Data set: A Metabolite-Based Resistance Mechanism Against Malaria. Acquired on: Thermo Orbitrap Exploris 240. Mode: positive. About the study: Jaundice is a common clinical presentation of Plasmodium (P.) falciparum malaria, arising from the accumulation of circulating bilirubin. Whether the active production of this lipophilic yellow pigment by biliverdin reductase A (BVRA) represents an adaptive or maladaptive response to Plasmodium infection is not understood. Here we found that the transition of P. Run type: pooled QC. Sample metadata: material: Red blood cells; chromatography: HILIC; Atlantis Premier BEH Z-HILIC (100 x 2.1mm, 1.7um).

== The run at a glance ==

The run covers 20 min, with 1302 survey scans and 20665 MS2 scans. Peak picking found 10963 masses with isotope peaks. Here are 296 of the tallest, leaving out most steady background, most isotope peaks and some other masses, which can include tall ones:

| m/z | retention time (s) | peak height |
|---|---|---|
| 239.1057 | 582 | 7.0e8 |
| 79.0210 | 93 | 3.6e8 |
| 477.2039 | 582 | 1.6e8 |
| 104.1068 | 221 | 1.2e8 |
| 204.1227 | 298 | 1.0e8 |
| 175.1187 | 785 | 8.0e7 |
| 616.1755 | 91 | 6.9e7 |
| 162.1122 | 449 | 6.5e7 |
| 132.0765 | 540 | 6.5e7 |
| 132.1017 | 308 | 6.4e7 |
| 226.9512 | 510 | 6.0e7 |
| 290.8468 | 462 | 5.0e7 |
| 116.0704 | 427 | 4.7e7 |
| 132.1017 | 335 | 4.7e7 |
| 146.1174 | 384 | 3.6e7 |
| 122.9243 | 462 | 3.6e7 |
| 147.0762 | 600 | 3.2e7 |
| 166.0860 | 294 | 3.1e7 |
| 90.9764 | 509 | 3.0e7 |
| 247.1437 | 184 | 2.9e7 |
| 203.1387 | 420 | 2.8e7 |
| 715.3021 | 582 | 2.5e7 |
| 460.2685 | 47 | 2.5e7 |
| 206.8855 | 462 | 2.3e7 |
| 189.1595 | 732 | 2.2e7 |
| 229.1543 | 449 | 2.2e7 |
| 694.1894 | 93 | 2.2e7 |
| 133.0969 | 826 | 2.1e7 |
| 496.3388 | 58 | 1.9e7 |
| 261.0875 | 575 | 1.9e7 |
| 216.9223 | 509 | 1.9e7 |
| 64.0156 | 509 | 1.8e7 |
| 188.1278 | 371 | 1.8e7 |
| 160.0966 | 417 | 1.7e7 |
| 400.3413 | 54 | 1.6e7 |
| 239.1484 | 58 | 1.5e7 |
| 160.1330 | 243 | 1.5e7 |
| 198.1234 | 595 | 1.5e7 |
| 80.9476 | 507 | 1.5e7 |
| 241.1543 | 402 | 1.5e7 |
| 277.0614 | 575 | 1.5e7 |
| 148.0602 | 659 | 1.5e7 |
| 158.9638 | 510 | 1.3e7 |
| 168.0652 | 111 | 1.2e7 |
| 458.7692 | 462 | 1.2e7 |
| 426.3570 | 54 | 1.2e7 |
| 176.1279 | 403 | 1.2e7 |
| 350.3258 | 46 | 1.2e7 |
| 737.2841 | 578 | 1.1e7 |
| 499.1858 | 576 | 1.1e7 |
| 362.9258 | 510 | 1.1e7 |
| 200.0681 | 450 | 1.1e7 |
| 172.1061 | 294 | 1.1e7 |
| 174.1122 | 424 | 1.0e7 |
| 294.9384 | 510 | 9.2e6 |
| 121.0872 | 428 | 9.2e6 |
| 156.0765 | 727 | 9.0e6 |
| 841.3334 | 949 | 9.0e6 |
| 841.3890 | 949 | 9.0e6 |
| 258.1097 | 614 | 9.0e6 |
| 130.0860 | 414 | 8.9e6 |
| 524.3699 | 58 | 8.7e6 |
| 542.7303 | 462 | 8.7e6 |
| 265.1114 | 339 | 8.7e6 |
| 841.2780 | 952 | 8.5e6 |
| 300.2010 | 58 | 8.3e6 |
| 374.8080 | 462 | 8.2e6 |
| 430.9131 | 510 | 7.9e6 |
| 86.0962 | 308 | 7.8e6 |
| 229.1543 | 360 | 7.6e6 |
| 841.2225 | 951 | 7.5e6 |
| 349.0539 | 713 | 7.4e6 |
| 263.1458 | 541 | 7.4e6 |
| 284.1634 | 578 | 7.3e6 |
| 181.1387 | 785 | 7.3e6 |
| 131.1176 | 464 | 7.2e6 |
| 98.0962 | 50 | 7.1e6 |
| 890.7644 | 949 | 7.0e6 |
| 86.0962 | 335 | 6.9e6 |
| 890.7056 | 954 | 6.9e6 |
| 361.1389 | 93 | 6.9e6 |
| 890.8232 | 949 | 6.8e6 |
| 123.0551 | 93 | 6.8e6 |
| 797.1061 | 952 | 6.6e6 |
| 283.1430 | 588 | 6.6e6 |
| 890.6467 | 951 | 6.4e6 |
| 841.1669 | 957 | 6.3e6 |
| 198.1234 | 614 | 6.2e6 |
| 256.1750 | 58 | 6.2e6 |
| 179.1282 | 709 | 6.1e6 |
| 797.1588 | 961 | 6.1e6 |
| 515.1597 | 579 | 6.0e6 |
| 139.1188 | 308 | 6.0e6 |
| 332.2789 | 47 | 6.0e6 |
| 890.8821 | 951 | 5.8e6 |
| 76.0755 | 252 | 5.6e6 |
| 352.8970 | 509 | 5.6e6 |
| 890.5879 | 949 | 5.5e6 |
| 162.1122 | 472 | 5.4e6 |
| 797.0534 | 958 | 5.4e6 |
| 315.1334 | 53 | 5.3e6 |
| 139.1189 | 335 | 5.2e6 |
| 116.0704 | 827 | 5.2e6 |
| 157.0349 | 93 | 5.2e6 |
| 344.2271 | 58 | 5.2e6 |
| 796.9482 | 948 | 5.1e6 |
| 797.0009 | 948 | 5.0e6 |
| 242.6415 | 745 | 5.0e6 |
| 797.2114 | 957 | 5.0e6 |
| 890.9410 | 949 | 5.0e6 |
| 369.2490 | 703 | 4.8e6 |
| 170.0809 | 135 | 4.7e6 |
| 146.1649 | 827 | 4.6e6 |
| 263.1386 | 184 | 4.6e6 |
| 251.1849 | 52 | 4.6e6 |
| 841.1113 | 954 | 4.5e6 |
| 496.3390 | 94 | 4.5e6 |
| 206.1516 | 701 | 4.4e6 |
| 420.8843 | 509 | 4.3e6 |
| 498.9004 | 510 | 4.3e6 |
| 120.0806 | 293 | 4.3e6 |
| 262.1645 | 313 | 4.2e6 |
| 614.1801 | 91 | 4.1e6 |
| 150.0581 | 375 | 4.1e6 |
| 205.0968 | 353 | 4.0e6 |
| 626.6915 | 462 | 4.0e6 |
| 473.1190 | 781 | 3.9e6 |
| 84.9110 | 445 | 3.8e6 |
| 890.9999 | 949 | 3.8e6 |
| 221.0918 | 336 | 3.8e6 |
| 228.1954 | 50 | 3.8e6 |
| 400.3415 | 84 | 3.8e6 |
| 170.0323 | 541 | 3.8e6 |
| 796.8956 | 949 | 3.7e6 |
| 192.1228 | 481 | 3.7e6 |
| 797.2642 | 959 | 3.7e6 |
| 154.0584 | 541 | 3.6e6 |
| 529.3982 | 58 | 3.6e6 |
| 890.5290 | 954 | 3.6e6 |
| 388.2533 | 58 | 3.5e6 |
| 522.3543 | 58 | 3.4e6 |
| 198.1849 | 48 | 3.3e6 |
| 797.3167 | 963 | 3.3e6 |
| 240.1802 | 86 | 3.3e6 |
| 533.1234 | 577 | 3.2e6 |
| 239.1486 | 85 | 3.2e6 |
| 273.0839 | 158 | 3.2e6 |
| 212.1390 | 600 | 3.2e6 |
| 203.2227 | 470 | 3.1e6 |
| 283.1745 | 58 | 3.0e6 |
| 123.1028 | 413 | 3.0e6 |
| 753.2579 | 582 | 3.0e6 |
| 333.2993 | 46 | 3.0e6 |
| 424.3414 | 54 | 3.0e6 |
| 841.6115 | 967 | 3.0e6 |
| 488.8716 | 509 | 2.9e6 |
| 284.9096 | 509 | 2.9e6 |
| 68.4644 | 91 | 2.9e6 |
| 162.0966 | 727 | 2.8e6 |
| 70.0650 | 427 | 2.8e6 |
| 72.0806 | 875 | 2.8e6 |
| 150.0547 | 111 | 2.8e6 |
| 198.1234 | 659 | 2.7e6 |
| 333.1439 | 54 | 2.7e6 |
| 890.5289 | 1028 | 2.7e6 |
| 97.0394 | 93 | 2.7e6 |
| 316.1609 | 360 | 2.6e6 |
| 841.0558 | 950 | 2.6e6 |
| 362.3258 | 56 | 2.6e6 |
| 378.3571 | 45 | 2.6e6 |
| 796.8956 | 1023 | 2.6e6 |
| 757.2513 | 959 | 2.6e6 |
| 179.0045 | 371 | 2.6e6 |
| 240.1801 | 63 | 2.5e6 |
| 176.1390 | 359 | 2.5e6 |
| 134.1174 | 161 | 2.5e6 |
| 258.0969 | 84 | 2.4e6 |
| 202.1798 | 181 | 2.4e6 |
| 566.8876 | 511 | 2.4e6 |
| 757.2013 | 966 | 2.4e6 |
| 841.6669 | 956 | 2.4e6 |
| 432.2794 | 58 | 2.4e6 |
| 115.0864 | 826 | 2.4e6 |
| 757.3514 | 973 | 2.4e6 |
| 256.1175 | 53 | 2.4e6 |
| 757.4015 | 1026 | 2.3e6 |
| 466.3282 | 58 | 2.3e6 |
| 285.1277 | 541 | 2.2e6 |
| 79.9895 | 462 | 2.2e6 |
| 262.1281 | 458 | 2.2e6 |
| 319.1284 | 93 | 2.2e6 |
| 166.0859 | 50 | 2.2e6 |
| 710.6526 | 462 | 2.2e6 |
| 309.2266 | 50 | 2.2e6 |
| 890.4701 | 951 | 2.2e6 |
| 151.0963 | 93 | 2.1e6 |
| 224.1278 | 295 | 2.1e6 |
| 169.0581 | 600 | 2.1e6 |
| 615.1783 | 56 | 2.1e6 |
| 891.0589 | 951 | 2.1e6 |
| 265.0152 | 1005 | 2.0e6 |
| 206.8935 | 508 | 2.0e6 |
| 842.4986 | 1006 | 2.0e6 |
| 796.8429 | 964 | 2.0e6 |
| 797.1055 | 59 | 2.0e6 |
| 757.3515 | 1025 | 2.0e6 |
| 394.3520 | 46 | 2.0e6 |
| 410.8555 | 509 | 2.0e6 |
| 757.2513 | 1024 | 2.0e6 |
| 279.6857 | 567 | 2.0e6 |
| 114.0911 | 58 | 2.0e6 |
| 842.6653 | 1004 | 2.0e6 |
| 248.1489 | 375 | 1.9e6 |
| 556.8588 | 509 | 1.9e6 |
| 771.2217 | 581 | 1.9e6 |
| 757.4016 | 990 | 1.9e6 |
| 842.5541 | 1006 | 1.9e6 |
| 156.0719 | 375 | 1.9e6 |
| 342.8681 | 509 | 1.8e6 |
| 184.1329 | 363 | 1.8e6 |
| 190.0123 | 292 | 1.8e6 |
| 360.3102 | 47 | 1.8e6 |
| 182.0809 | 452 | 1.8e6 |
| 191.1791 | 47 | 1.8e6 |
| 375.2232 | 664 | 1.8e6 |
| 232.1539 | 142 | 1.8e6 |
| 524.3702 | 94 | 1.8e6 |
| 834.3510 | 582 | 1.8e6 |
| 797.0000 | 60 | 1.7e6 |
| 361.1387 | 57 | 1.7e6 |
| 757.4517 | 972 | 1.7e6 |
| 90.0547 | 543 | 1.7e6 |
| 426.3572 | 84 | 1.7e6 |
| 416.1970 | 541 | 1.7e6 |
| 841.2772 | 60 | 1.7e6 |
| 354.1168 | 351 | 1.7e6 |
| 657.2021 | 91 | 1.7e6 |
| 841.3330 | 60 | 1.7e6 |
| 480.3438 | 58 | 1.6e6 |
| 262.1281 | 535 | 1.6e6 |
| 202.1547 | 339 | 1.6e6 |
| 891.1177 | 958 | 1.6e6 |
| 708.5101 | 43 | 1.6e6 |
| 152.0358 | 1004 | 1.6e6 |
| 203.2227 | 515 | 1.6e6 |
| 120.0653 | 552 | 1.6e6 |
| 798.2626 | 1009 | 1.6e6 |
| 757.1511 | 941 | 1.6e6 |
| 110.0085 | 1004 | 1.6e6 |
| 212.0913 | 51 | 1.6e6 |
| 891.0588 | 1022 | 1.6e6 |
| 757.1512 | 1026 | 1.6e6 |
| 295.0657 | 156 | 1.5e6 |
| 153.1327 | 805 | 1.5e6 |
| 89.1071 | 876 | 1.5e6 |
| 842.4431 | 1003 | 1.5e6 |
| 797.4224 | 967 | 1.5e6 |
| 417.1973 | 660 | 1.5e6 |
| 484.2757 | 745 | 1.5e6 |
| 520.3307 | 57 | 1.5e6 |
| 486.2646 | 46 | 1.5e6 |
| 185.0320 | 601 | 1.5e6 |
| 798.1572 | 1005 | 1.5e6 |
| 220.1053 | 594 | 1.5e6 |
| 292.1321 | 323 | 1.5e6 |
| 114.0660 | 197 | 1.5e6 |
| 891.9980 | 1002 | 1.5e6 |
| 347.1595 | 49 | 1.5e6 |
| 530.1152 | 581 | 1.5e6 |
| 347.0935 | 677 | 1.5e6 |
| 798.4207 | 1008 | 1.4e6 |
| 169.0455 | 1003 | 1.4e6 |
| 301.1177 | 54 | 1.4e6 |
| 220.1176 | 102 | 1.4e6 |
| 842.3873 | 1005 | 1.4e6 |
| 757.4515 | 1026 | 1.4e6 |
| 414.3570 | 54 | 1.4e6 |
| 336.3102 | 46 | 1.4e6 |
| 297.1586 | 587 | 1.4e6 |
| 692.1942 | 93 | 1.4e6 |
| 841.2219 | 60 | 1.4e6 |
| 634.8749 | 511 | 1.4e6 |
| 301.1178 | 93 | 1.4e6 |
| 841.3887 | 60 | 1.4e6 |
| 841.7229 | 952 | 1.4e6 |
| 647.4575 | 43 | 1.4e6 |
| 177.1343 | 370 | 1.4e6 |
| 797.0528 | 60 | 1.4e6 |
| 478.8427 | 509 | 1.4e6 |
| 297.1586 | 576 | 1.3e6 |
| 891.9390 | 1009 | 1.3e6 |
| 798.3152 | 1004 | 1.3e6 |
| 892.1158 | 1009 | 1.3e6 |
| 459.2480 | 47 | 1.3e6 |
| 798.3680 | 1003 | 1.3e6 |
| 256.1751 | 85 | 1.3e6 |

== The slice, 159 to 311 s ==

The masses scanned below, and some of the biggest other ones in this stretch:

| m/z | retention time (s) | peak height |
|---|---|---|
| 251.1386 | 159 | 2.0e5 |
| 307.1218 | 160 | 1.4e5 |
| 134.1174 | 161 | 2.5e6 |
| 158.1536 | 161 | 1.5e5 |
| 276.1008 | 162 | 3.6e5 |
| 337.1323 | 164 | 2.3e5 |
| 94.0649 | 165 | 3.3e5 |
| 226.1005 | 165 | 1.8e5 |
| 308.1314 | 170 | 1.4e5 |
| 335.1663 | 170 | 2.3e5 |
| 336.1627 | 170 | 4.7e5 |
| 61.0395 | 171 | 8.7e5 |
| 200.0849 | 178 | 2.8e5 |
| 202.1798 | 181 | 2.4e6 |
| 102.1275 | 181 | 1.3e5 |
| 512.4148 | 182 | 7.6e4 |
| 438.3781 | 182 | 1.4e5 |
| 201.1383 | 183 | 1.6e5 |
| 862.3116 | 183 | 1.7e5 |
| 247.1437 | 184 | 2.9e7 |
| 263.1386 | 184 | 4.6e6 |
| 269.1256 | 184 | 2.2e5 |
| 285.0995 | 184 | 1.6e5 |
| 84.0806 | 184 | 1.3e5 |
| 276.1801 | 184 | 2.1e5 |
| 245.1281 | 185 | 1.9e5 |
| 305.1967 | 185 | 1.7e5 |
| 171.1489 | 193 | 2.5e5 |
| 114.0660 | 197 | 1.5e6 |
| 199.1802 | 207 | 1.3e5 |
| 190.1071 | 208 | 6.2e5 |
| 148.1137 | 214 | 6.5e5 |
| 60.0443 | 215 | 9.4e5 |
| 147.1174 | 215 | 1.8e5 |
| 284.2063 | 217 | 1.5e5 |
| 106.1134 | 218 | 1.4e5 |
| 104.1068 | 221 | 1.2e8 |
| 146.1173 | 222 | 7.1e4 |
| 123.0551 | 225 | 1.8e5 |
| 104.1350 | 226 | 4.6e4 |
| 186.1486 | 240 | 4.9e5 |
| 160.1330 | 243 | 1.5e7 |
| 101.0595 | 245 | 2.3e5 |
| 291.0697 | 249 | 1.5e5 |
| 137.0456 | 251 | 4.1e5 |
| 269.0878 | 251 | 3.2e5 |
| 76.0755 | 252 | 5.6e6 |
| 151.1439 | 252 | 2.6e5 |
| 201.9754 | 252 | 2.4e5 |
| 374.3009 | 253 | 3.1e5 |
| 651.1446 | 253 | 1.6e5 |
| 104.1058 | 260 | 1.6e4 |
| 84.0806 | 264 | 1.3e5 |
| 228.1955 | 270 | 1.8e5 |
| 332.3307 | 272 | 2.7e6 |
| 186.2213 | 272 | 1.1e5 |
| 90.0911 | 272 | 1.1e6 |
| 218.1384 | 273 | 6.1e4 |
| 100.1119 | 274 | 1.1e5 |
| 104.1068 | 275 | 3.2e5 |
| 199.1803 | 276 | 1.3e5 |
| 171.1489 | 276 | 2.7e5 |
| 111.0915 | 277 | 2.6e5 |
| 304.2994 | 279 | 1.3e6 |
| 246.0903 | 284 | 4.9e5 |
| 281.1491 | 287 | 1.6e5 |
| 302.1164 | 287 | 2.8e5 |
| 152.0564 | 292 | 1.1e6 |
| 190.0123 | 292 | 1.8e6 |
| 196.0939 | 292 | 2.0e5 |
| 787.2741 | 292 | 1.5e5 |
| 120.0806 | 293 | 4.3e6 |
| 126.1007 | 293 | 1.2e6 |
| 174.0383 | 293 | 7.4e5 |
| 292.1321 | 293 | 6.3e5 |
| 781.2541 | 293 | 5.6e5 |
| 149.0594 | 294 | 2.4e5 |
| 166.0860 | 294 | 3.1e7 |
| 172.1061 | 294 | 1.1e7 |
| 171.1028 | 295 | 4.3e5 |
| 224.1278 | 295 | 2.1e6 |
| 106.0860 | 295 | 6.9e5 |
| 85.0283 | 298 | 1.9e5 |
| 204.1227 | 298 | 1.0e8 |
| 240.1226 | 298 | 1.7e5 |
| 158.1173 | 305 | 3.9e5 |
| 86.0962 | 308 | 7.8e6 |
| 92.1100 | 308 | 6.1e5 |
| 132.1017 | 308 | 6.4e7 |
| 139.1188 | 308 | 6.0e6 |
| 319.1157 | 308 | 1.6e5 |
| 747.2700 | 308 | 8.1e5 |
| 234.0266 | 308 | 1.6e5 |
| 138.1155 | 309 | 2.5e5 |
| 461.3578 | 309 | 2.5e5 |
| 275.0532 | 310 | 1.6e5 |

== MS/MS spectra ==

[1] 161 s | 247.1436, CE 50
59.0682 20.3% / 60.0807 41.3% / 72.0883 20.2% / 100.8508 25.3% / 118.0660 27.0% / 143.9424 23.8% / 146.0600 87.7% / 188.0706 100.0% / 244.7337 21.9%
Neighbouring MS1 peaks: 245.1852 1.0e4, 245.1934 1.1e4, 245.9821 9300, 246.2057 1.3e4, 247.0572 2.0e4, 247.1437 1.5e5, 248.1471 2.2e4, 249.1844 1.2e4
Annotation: Composition C14H19N2O2+; not identified further. This scan alone may not settle the call. (p = 0.98).
Fragment ions:
  188.0706 = C11H10NO2+
  146.0600 = C9H8NO+
  118.0660 = C8H8N+
  60.0807 = C3H10N+

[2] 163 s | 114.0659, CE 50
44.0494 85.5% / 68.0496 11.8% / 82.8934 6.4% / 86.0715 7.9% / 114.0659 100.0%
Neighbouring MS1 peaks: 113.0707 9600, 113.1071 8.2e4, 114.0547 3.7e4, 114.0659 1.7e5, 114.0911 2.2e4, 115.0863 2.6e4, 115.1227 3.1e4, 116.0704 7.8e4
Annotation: [M+H]+ of C4H7N3O, probably Creatinine, CN1CC(=O)NC1=N. (p = 0.85).
Fragment ions:
  114.0659 = C4H8N3O+ (precursor)
  86.0715 = C3H8N3+
  44.0494 = C2H6N+
Candidates for C4H7N3O [M+H]+, with the chance of each:
  Creatinine, CN1CC(=O)NC1=N 0.85
  not listed 0.15

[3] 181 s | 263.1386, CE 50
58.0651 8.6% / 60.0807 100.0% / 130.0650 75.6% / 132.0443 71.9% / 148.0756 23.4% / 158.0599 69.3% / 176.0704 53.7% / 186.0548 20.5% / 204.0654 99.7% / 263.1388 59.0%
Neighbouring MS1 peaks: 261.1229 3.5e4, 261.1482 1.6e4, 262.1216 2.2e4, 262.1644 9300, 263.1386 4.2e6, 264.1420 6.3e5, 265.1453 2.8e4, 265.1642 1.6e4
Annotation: Composition C14H19N2O3+; not identified further. (p = 1.00).
Fragment ions:
  263.1388 = C14H19N2O3+ (precursor)
  204.0654 = C11H10NO3+
  186.0548 = C11H8NO2+
  176.0704 = C10H10NO2+
  158.0599 = C10H8NO+
  148.0756 = C9H10NO+
  132.0443 = C8H6NO+
  130.0650 = C9H8N+
  60.0807 = C3H10N+
  58.0651 = C3H8N+

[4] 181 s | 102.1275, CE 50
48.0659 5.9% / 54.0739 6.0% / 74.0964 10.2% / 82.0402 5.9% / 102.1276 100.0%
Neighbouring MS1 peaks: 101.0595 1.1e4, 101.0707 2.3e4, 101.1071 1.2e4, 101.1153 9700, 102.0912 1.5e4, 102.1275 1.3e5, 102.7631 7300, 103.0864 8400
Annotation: Tentatively Triethylamine, CCN(CC)CC (C6H15N, [M+H]+).

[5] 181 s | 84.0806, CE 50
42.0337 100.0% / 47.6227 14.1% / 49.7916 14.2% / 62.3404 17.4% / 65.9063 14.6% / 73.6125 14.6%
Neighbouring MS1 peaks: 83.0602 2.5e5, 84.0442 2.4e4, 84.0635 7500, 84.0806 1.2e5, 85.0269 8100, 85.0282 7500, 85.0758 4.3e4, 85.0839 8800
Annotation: Ion formula probably C5H10N+. Possibly formed in the source. (p = 0.57).
Fragment ions:
  42.0337 = C2H4N+

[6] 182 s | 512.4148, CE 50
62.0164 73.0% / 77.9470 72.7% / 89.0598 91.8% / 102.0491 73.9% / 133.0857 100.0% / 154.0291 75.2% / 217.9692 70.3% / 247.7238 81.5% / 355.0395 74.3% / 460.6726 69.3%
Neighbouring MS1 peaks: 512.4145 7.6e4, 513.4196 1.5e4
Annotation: Ion formula probably C26H58NO8+. Some main peaks are unassigned, so the spectrum may be mixed.

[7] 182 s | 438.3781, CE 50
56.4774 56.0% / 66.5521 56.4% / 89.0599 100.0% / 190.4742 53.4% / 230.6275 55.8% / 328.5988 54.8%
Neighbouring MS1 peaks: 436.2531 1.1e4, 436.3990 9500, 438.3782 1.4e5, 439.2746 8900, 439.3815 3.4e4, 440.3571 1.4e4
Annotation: Ion formula probably C23H52NO6+. This scan alone may not settle the call. Some main peaks are unassigned, so the spectrum may be mixed.

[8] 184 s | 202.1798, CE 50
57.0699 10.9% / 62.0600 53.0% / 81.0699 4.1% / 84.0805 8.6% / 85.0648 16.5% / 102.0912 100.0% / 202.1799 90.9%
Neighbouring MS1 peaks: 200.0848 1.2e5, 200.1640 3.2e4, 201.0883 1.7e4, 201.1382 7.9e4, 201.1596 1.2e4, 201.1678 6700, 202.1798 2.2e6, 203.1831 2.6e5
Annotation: C11H23NO2, seen as [M+H]+. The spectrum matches 4-Hydroxy-1-(2-hydroxyethyl)-2,2,6,6-tetramethylpiperidine, CC1(C)CC(O)CC(C)(C)N1CCO (MSI level 2).
Fragment ions:
  202.1799 = C11H24NO2+ (precursor)
  102.0912 = C5H12NO+
  85.0648 = C5H9O+
  84.0805 = C5H10N+ tetrahydropyridinium (piperidine type)
  81.0699 = C6H9+
  62.0600 = C2H8NO+
  57.0699 = C4H9+

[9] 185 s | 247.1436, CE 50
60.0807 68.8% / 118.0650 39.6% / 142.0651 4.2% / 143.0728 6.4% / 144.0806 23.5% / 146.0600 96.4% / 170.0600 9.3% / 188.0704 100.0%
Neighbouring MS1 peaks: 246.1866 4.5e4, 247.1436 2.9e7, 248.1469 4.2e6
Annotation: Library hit: Hypaphorine; C14H18N2O2; [M+H]+; c12ccccc1[nH]cc2CC(C(=O)[O-])[N+](C)(C)C. Compound class: Organic acids and derivatives > Carboxylic acids and derivatives.
Fragment ions:
  188.0704 = C11H10NO2+
  170.0600 = C11H8NO+
  146.0600 = C9H8NO+
  144.0806 = C10H10N+
  142.0651 = C10H8N+
  118.0650 = C8H8N+ (piece *c1c[nH]c2ccccc12)
  60.0807 = C3H10N+ protonated trimethylamine

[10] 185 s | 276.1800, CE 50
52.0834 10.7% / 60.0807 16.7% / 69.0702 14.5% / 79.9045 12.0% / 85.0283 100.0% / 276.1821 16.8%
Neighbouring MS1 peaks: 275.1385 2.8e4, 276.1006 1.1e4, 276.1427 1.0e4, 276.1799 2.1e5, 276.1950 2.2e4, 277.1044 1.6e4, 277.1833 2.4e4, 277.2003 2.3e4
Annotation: acylcarnitine; CAR 6:0;O; C13H25NO5; [M+H]+.
Fragment ions:
  276.1821 = C13H26NO5+ (precursor)
  85.0283 = C4H5O2+
  69.0702 = C5H9+
  60.0807 = C3H10N+

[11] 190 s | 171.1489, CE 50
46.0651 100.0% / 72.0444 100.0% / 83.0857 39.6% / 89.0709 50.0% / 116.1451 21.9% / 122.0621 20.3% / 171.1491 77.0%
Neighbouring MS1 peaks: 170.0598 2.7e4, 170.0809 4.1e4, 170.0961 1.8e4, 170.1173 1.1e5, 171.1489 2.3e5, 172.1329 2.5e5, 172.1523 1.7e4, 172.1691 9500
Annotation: Best structure, with high confidence: 3-Cyclohexyl-1,1-dimethylurea, CN(C)C(=O)NC1CCCCC1 (C9H18N2O, [M+H]+). (p = 0.90). Likely class: Organic carbonic acids and derivatives.
Fragment ions:
  171.1491 = C9H19N2O+ (precursor)
  89.0709 = C3H9N2O+
  83.0857 = C6H11+ (piece *C1CCCCC1)
  72.0444 = C3H6NO+
  46.0651 = C2H8N+
Candidates for C9H18N2O [M+H]+, with the chance of each:
  3-Cyclohexyl-1,1-dimethylurea, CN(C)C(=O)NC1CCCCC1 0.90
  not listed 0.10

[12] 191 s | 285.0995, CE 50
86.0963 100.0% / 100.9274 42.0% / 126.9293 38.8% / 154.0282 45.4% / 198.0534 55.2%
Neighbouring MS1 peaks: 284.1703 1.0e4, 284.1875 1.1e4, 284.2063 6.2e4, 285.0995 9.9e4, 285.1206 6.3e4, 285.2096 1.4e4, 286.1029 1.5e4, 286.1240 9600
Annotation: Appears at about the same time as scan 9, and the two masses fit one molecule, C14H18N2O2, as [M+H]+ there and [M+K]+ here. That would make the ion C14H18KN2O2+.
Fragment ions:
  86.0963 = C5H12N+

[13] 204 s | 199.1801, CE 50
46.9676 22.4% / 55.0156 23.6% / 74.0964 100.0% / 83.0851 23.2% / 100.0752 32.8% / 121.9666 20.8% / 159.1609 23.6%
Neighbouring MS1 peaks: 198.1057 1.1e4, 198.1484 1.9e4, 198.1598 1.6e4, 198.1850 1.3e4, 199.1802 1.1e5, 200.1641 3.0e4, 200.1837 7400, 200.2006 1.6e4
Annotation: Likely formula C11H22N2O ([M+H]+, ion C11H23N2O+). (p = 0.90). Likely class: Organic carbonic acids and derivatives.
Fragment ions:
  100.0752 = C5H10NO+
  83.0851 = C6H11+
  74.0964 = C4H12N+
Candidates for C11H22N2O [M+H]+, with the chance of each:
  3-cyclohexyl-1,1-diethylurea, CCN(CC)C(=O)NC1CCCCC1 0.20
  not listed 0.80

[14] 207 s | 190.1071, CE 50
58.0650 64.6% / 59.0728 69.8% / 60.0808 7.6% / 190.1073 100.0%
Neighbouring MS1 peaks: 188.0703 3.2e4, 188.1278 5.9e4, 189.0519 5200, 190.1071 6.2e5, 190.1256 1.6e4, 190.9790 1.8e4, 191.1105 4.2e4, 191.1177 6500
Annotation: Composition C8H16NO4+; not identified further. (p = 1.00). Likely class: Carboxylic acids and derivatives.
Fragment ions:
  190.1073 = C8H16NO4+ (precursor)
  60.0808 = C3H10N+
  58.0650 = C3H8N+

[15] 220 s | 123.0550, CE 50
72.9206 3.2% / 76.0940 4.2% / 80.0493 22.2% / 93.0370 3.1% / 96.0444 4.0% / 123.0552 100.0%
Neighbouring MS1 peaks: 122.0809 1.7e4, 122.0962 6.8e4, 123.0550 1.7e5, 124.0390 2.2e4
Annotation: Likely formula C6H6N2O ([M+H]+, ion C6H7N2O+). (p = 0.97).
Fragment ions:
  123.0552 = C6H7N2O+ (precursor)
  96.0444 = C5H6NO+
  80.0493 = C5H6N+

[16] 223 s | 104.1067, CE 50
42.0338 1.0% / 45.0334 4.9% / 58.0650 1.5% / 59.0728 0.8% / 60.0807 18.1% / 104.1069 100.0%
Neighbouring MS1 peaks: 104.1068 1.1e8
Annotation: Best structure, with high confidence: Choline, C[N+](C)(C)CCO (C5H14NO, [M]+). (p = 0.95). Likely class: Organonitrogen compounds.
Fragment ions:
  104.1069 = C5H14NO+ (precursor)
  60.0807 = C3H10N+ protonated trimethylamine
  58.0650 = C3H8N+ dimethyliminium
  45.0334 = C2H5O+
  42.0338 = C2H4N+
Candidates for C5H14NO [M]+, with the chance of each:
  Choline, C[N+](C)(C)CCO 0.95
  not listed 0.05

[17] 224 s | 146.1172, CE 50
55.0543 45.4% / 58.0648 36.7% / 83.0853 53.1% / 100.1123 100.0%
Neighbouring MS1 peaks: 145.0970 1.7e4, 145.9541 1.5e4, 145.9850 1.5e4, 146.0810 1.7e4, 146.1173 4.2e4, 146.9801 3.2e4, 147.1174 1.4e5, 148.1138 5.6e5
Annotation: Composition C7H16NO2+; not identified further. (p = 1.00). Likely class: Carboxylic acids and derivatives.
Fragment ions:
  100.1123 = C6H14N+
  83.0853 = C6H11+
  58.0648 = C3H8N+
  55.0543 = C4H7+

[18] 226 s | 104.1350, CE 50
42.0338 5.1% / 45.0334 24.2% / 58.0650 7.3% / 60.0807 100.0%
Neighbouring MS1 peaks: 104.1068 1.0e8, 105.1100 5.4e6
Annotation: Not annotated. The spectrum may be mixed.

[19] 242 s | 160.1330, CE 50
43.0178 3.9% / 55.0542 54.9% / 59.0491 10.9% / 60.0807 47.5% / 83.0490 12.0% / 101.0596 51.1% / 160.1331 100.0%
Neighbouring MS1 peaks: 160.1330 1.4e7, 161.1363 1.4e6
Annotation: Composition C8H18NO2+; not identified further. (p = 1.00).
Fragment ions:
  160.1331 = C8H18NO2+ (precursor)
  101.0596 = C5H9O2+
  83.0490 = C5H7O+
  60.0807 = C3H10N+
  59.0491 = C3H7O+
  55.0542 = C4H7+
  43.0178 = C2H3O+

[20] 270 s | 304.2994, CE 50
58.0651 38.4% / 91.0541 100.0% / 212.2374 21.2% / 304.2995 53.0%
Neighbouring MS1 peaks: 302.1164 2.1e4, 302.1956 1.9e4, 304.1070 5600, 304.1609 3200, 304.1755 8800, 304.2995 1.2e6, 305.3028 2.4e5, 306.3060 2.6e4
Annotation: Composition C21H38N+; not identified further. (p = 1.00). Likely class: Benzene and substituted derivatives.
Fragment ions:
  304.2995 = C21H38N+ (precursor)
  212.2374 = C14H30N+
  91.0541 = C7H7+
  58.0651 = C3H8N+

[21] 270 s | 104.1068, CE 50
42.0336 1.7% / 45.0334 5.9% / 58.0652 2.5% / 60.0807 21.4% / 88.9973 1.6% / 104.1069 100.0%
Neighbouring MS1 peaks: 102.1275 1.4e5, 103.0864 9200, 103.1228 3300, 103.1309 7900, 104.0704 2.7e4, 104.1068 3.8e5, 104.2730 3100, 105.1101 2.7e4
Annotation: Composition C5H14NO+; not identified further. (p = 1.00). Likely class: Organonitrogen compounds.
Fragment ions:
  104.1069 = C5H14NO+ (precursor)
  60.0807 = C3H10N+
  58.0652 = C3H8N+
  45.0334 = C2H5O+
  42.0336 = C2H4N+

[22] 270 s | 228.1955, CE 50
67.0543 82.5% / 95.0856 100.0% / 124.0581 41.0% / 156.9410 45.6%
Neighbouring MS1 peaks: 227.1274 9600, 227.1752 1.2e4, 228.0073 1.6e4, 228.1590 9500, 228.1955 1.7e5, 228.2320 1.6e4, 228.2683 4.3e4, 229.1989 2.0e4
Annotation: Composition C13H26NO2+; not identified further. (p = 0.99).
Fragment ions:
  95.0856 = C7H11+
  67.0543 = C5H7+

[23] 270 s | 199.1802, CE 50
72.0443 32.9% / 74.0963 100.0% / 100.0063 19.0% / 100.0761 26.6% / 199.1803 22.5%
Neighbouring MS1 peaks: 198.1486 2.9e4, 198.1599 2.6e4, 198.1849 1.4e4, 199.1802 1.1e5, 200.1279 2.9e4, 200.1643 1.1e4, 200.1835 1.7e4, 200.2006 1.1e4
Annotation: Likely formula C11H22N2O ([M+H]+, ion C11H23N2O+). (p = 0.94). Likely class: Organic carbonic acids and derivatives.
Fragment ions:
  199.1803 = C11H23N2O+ (precursor)
  100.0761 = C5H10NO+
  74.0963 = C4H12N+
  72.0443 = C3H6NO+
Candidates for C11H22N2O [M+H]+, with the chance of each:
  3-cyclohexyl-1,1-diethylurea, CCN(CC)C(=O)NC1CCCCC1 0.20
  not listed 0.80

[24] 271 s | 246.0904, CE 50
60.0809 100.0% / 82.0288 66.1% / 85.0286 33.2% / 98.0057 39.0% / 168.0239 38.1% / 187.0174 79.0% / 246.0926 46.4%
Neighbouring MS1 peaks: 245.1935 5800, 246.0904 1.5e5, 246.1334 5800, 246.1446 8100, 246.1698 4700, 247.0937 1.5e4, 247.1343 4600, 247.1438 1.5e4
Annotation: Ion formula probably C9H16N3O3S+. (p = 0.86).
Fragment ions:
  246.0926 = C9H16N3O3S+ (precursor)
  187.0174 = C6H7N2O3S+
  168.0239 = C8H8O2S+•
  98.0057 = C4H4NS+
  85.0286 = C4H5O2+
  82.0288 = C4H4NO+
  60.0809 = C3H10N+

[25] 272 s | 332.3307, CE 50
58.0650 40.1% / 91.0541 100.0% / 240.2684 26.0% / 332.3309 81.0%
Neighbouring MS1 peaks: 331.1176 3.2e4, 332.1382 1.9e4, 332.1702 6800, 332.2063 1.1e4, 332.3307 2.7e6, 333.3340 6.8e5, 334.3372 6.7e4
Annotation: [M]+ of C23H42N: Benzyl-dimethyl-tetradecylammonium, CCCCCCCCCCCCCC[N+](C)(C)Cc1ccccc1, or an isomer much like it. (p = 0.97). Likely class: Benzene and substituted derivatives.
Fragment ions:
  332.3309 = C23H42N+ (precursor)
  240.2684 = C16H34N+
  91.0541 = C7H7+
  58.0650 = C3H8N+

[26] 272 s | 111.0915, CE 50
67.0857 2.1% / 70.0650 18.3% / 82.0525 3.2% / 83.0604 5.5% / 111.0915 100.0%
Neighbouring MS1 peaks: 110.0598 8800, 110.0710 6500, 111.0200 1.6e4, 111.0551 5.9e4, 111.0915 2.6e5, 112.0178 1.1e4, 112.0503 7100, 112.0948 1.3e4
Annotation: Composition C6H11N2+; not identified further. (p = 1.00).
Fragment ions:
  111.0915 = C6H11N2+ (precursor)
  83.0604 = C4H7N2+
  70.0650 = C4H8N+

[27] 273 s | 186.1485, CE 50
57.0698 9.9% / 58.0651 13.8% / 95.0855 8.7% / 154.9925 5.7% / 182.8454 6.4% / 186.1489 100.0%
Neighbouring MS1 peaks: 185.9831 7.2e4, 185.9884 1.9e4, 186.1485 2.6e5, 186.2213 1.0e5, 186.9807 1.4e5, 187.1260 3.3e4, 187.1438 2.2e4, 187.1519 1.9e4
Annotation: Composition C10H20NO2+; not identified further. (p = 0.99).
Fragment ions:
  186.1489 = C10H20NO2+ (precursor)
  95.0855 = C7H11+
  58.0651 = C3H8N+
  57.0698 = C4H9+

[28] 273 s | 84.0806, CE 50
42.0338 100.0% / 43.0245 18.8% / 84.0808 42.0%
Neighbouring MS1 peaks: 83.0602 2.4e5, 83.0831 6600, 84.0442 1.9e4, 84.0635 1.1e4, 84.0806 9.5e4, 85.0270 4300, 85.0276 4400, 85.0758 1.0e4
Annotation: Composition C5H10N+; not identified further. Possibly formed in the source. (p = 1.00).
Fragment ions:
  84.0808 = C5H10N+ (precursor)
  42.0338 = C2H4N+

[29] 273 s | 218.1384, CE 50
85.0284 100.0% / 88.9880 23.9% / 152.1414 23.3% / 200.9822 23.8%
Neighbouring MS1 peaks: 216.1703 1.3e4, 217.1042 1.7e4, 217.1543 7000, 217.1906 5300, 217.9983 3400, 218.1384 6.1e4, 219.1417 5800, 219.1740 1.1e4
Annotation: Composition C10H20NO4+; not identified further. (p = 1.00).
Fragment ions:
  85.0284 = C4H5O2+

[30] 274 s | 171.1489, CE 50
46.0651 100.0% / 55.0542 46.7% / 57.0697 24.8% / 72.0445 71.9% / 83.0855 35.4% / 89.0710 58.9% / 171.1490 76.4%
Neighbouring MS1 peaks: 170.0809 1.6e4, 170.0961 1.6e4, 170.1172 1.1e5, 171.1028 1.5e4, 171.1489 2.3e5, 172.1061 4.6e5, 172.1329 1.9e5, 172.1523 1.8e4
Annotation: Best structure, with high confidence: 3-Cyclohexyl-1,1-dimethylurea, CN(C)C(=O)NC1CCCCC1 (C9H18N2O, [M+H]+). (p = 0.92). Likely class: Organic carbonic acids and derivatives.
Fragment ions:
  171.1490 = C9H19N2O+ (precursor)
  89.0710 = C3H9N2O+
  83.0855 = C6H11+ (piece *C1CCCCC1)
  72.0445 = C3H6NO+
  57.0697 = C4H9+
  55.0542 = C4H7+
  46.0651 = C2H8N+
Candidates for C9H18N2O [M+H]+, with the chance of each:
  3-Cyclohexyl-1,1-dimethylurea, CN(C)C(=O)NC1CCCCC1 0.92
  not listed 0.08

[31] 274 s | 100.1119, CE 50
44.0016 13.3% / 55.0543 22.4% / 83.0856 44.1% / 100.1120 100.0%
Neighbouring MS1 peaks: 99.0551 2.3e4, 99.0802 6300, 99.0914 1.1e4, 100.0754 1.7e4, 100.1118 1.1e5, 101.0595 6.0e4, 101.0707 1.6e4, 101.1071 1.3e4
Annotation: Composition C6H14N+; not identified further. (p = 1.00).
Fragment ions:
  100.1120 = C6H14N+ (precursor)
  83.0856 = C6H11+
  55.0543 = C4H7+

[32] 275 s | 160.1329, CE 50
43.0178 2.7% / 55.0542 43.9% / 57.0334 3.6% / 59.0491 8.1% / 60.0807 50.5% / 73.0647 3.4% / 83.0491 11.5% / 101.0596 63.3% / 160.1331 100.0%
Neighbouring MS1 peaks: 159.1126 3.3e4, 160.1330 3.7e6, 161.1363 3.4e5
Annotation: Composition C8H18NO2+; not identified further. (p = 1.00).
Fragment ions:
  160.1331 = C8H18NO2+ (precursor)
  101.0596 = C5H9O2+
  83.0491 = C5H7O+
  73.0647 = C4H9O+
  60.0807 = C3H10N+
  59.0491 = C3H7O+
  57.0334 = C3H5O+
  55.0542 = C4H7+
  43.0178 = C2H3O+

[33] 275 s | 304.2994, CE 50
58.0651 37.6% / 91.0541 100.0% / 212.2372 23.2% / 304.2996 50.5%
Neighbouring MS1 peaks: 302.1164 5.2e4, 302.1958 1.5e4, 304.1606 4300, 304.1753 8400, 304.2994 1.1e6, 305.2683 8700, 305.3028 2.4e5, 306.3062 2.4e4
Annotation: Composition C21H38N+; not identified further. (p = 1.00). Likely class: Benzene and substituted derivatives.
Fragment ions:
  304.2996 = C21H38N+ (precursor)
  212.2372 = C14H30N+
  91.0541 = C7H7+
  58.0651 = C3H8N+

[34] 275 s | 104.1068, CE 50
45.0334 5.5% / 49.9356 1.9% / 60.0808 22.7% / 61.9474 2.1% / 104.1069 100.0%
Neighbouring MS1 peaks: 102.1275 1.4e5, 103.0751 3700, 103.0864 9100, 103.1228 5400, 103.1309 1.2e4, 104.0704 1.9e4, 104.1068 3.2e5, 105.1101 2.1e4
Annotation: Composition C5H14NO+; not identified further. (p = 1.00). Likely class: Organonitrogen compounds.
Fragment ions:
  104.1069 = C5H14NO+ (precursor)
  60.0808 = C3H10N+
  45.0334 = C2H5O+

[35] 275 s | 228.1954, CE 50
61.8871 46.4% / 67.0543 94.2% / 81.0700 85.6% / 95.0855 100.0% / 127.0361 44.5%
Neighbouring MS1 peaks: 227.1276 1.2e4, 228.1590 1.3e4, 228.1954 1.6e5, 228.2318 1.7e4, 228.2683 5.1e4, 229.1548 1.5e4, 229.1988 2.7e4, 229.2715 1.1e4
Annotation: Composition C13H26NO2+; not identified further. (p = 1.00).
Fragment ions:
  95.0855 = C7H11+
  81.0700 = C6H9+
  67.0543 = C5H7+

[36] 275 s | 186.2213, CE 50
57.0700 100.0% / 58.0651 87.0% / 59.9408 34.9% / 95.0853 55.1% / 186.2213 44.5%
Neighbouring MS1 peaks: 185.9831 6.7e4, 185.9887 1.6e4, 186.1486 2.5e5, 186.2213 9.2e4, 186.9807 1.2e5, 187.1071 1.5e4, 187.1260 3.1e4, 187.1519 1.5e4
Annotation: Composition C12H28N+; not identified further. (p = 1.00). Likely class: Organonitrogen compounds.
Fragment ions:
  186.2213 = C12H28N+ (precursor)
  58.0651 = C3H8N+
  57.0700 = C4H9+

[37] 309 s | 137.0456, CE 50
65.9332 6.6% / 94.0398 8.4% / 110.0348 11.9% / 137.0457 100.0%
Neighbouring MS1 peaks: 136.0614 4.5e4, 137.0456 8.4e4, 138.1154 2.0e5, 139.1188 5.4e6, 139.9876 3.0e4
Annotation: Likely formula C5H4N4O ([M+H]+, ion C5H5N4O+). (p = 0.91).
Fragment ions:
  137.0457 = C5H5N4O+ (precursor)
  110.0348 = C4H4N3O+
  94.0398 = C4H4N3+
Candidates for C5H4N4O [M+H]+, with the chance of each:
  Allopurinol, Oc1ncnc2n[nH]cc12 0.37
  3a,6-dihydropyrazolo[4,3-d]pyrimidin-7-one, O=C1NC=NC2C=NN=C12 0.07
  2-oxoimidazolidine-1,5-dicarbonitrile, N#CC1CNC(=O)N1C#N 0.07
  not listed 0.49

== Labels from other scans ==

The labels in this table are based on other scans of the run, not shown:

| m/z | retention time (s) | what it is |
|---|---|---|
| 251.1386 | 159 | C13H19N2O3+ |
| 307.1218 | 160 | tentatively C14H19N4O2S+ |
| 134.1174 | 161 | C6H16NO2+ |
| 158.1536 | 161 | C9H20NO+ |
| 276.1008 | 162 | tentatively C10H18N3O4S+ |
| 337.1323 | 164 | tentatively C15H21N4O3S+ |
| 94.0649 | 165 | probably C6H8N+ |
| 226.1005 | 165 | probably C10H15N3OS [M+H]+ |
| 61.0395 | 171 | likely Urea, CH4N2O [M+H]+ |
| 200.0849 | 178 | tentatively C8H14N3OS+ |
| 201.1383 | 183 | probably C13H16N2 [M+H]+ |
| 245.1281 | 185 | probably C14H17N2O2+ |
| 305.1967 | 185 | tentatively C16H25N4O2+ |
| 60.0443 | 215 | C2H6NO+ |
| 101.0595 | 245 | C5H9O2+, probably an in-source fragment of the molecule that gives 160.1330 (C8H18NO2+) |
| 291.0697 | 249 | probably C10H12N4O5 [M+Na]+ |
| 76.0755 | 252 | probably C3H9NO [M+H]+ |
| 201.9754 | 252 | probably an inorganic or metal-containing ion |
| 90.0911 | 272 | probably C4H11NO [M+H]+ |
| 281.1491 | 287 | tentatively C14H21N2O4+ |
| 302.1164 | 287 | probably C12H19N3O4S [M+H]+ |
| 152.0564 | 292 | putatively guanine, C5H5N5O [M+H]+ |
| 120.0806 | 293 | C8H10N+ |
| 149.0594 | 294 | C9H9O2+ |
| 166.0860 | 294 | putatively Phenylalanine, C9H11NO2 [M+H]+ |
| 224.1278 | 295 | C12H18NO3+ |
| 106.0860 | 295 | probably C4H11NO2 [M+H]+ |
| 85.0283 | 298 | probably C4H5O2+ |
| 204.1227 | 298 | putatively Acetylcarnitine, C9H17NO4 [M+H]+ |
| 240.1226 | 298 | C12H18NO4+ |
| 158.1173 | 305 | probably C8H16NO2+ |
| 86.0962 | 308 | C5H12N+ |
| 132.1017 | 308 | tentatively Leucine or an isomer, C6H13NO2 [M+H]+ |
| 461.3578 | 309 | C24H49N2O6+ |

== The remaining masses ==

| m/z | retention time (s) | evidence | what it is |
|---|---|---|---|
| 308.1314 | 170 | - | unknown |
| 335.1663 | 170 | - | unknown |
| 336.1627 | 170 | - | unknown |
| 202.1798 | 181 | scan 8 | putatively 4-Hydroxy-1-(2-hydroxyethyl)-2,2,6,6-tetramethylpiperidine, C11H23NO2 [M+H]+, usually a lab contaminant |
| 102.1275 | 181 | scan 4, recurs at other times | tentatively Triethylamine, C6H15N [M+H]+, usually a lab contaminant (perhaps background, or a peak's tail) |
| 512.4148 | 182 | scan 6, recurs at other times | tentatively C26H58NO8+ (the spectrum may be mixed) (perhaps background, or a peak's tail) |
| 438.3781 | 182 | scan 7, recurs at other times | tentatively C23H52NO6+ (the spectrum may be mixed) (perhaps background, or a peak's tail) |
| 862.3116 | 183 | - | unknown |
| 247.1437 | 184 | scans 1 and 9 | putatively Hypaphorine, C14H18N2O2 [M+H]+ |
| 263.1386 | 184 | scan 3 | C14H19N2O3+ |
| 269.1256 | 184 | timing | probably [M+Na]+ of the molecule that gives 247.1437 (putatively Hypaphorine) |
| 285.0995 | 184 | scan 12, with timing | probably [M+K]+ of the molecule that gives 247.1437 (putatively Hypaphorine) |
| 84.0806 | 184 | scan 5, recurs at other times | tentatively C5H10N+ (perhaps background, or a peak's tail) |
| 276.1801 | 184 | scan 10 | CAR 6:0;O, C13H25NO5 [M+H]+ |
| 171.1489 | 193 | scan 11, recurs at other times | 3-Cyclohexyl-1,1-dimethylurea, C9H18N2O [M+H]+ (perhaps background, or a peak's tail) |
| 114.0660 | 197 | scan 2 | likely Creatinine, C4H7N3O [M+H]+ |
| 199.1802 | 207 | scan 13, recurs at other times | probably C11H22N2O [M+H]+ (perhaps background, or a peak's tail) |
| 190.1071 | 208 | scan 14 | C8H16NO4+ |
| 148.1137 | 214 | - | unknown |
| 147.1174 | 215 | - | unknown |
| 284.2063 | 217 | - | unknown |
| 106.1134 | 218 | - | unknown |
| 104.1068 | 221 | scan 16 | Choline, C5H14NO [M]+ |
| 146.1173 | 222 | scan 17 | C7H16NO2+ |
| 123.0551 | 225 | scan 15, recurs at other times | probably C6H6N2O [M+H]+ (perhaps background, or a peak's tail) |
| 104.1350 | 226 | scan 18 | unknown |
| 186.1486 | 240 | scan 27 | C10H20NO2+ |
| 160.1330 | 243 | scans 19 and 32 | C8H18NO2+ |
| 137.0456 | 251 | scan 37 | probably C5H4N4O [M+H]+ |
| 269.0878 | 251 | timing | probably [M+H]+ of the molecule that gives 291.0697 (C10H12N4O5) |
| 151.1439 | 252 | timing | probably [2M+H]+ of the molecule that gives 76.0755 (C3H9NO) |
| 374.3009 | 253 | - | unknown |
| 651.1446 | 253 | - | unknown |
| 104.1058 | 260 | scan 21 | C5H14NO+ |
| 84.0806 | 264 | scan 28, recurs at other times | C5H10N+ (perhaps background, or a peak's tail) |
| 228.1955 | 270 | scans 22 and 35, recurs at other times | C13H26NO2+ (perhaps background, or a peak's tail) |
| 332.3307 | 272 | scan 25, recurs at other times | Benzyl-dimethyl-tetradecylammonium or an isomer, C23H42N [M]+, usually a lab contaminant (perhaps background, or a peak's tail) |
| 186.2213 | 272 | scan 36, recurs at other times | C12H28N+ (perhaps background, or a peak's tail) |
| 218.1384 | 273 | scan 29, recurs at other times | C10H20NO4+ (perhaps background, or a peak's tail) |
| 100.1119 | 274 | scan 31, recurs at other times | C6H14N+ (perhaps background, or a peak's tail) |
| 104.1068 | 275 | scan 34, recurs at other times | C5H14NO+ (perhaps background, or a peak's tail) |
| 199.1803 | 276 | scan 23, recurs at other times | probably C11H22N2O [M+H]+ (perhaps background, or a peak's tail) |
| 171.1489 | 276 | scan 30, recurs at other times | 3-Cyclohexyl-1,1-dimethylurea, C9H18N2O [M+H]+ (perhaps background, or a peak's tail) |
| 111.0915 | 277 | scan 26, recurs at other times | C6H11N2+ (perhaps background, or a peak's tail) |
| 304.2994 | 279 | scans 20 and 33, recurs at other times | C21H38N+ (perhaps background, or a peak's tail) |
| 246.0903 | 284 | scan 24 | tentatively C9H16N3O3S+ |
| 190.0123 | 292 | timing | probably [M+K]+ of the molecule that gives 152.0564 (putatively guanine) |
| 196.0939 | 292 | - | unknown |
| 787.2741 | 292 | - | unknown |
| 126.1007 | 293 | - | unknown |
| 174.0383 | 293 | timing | probably [M+Na]+ of the molecule that gives 152.0564 (putatively guanine) |
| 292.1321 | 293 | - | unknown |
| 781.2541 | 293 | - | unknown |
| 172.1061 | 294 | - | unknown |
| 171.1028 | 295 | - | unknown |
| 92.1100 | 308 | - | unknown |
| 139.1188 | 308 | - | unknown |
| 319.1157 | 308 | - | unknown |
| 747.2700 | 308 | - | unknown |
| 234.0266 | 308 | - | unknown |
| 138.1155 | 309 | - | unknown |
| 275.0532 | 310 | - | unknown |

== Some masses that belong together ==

- At 184 s, 3 masses probably come from one molecule, putatively Hypaphorine (C14H18N2O2): 247.1437 [M+H]+, 269.1256 [M+Na]+ and 285.0995 [M+K]+.
- At 249 s, 2 masses probably come from one molecule, C10H12N4O5: 291.0697 [M+Na]+ and 269.0878 [M+H]+.
- At 252 s, 2 masses probably come from one molecule, C3H9NO: 76.0755 [M+H]+ and 151.1439 [2M+H]+.
- At 292 s, 3 masses probably come from one molecule, putatively guanine (C5H5N5O): 152.0564 [M+H]+, 174.0383 [M+Na]+ and 190.0123 [M+K]+.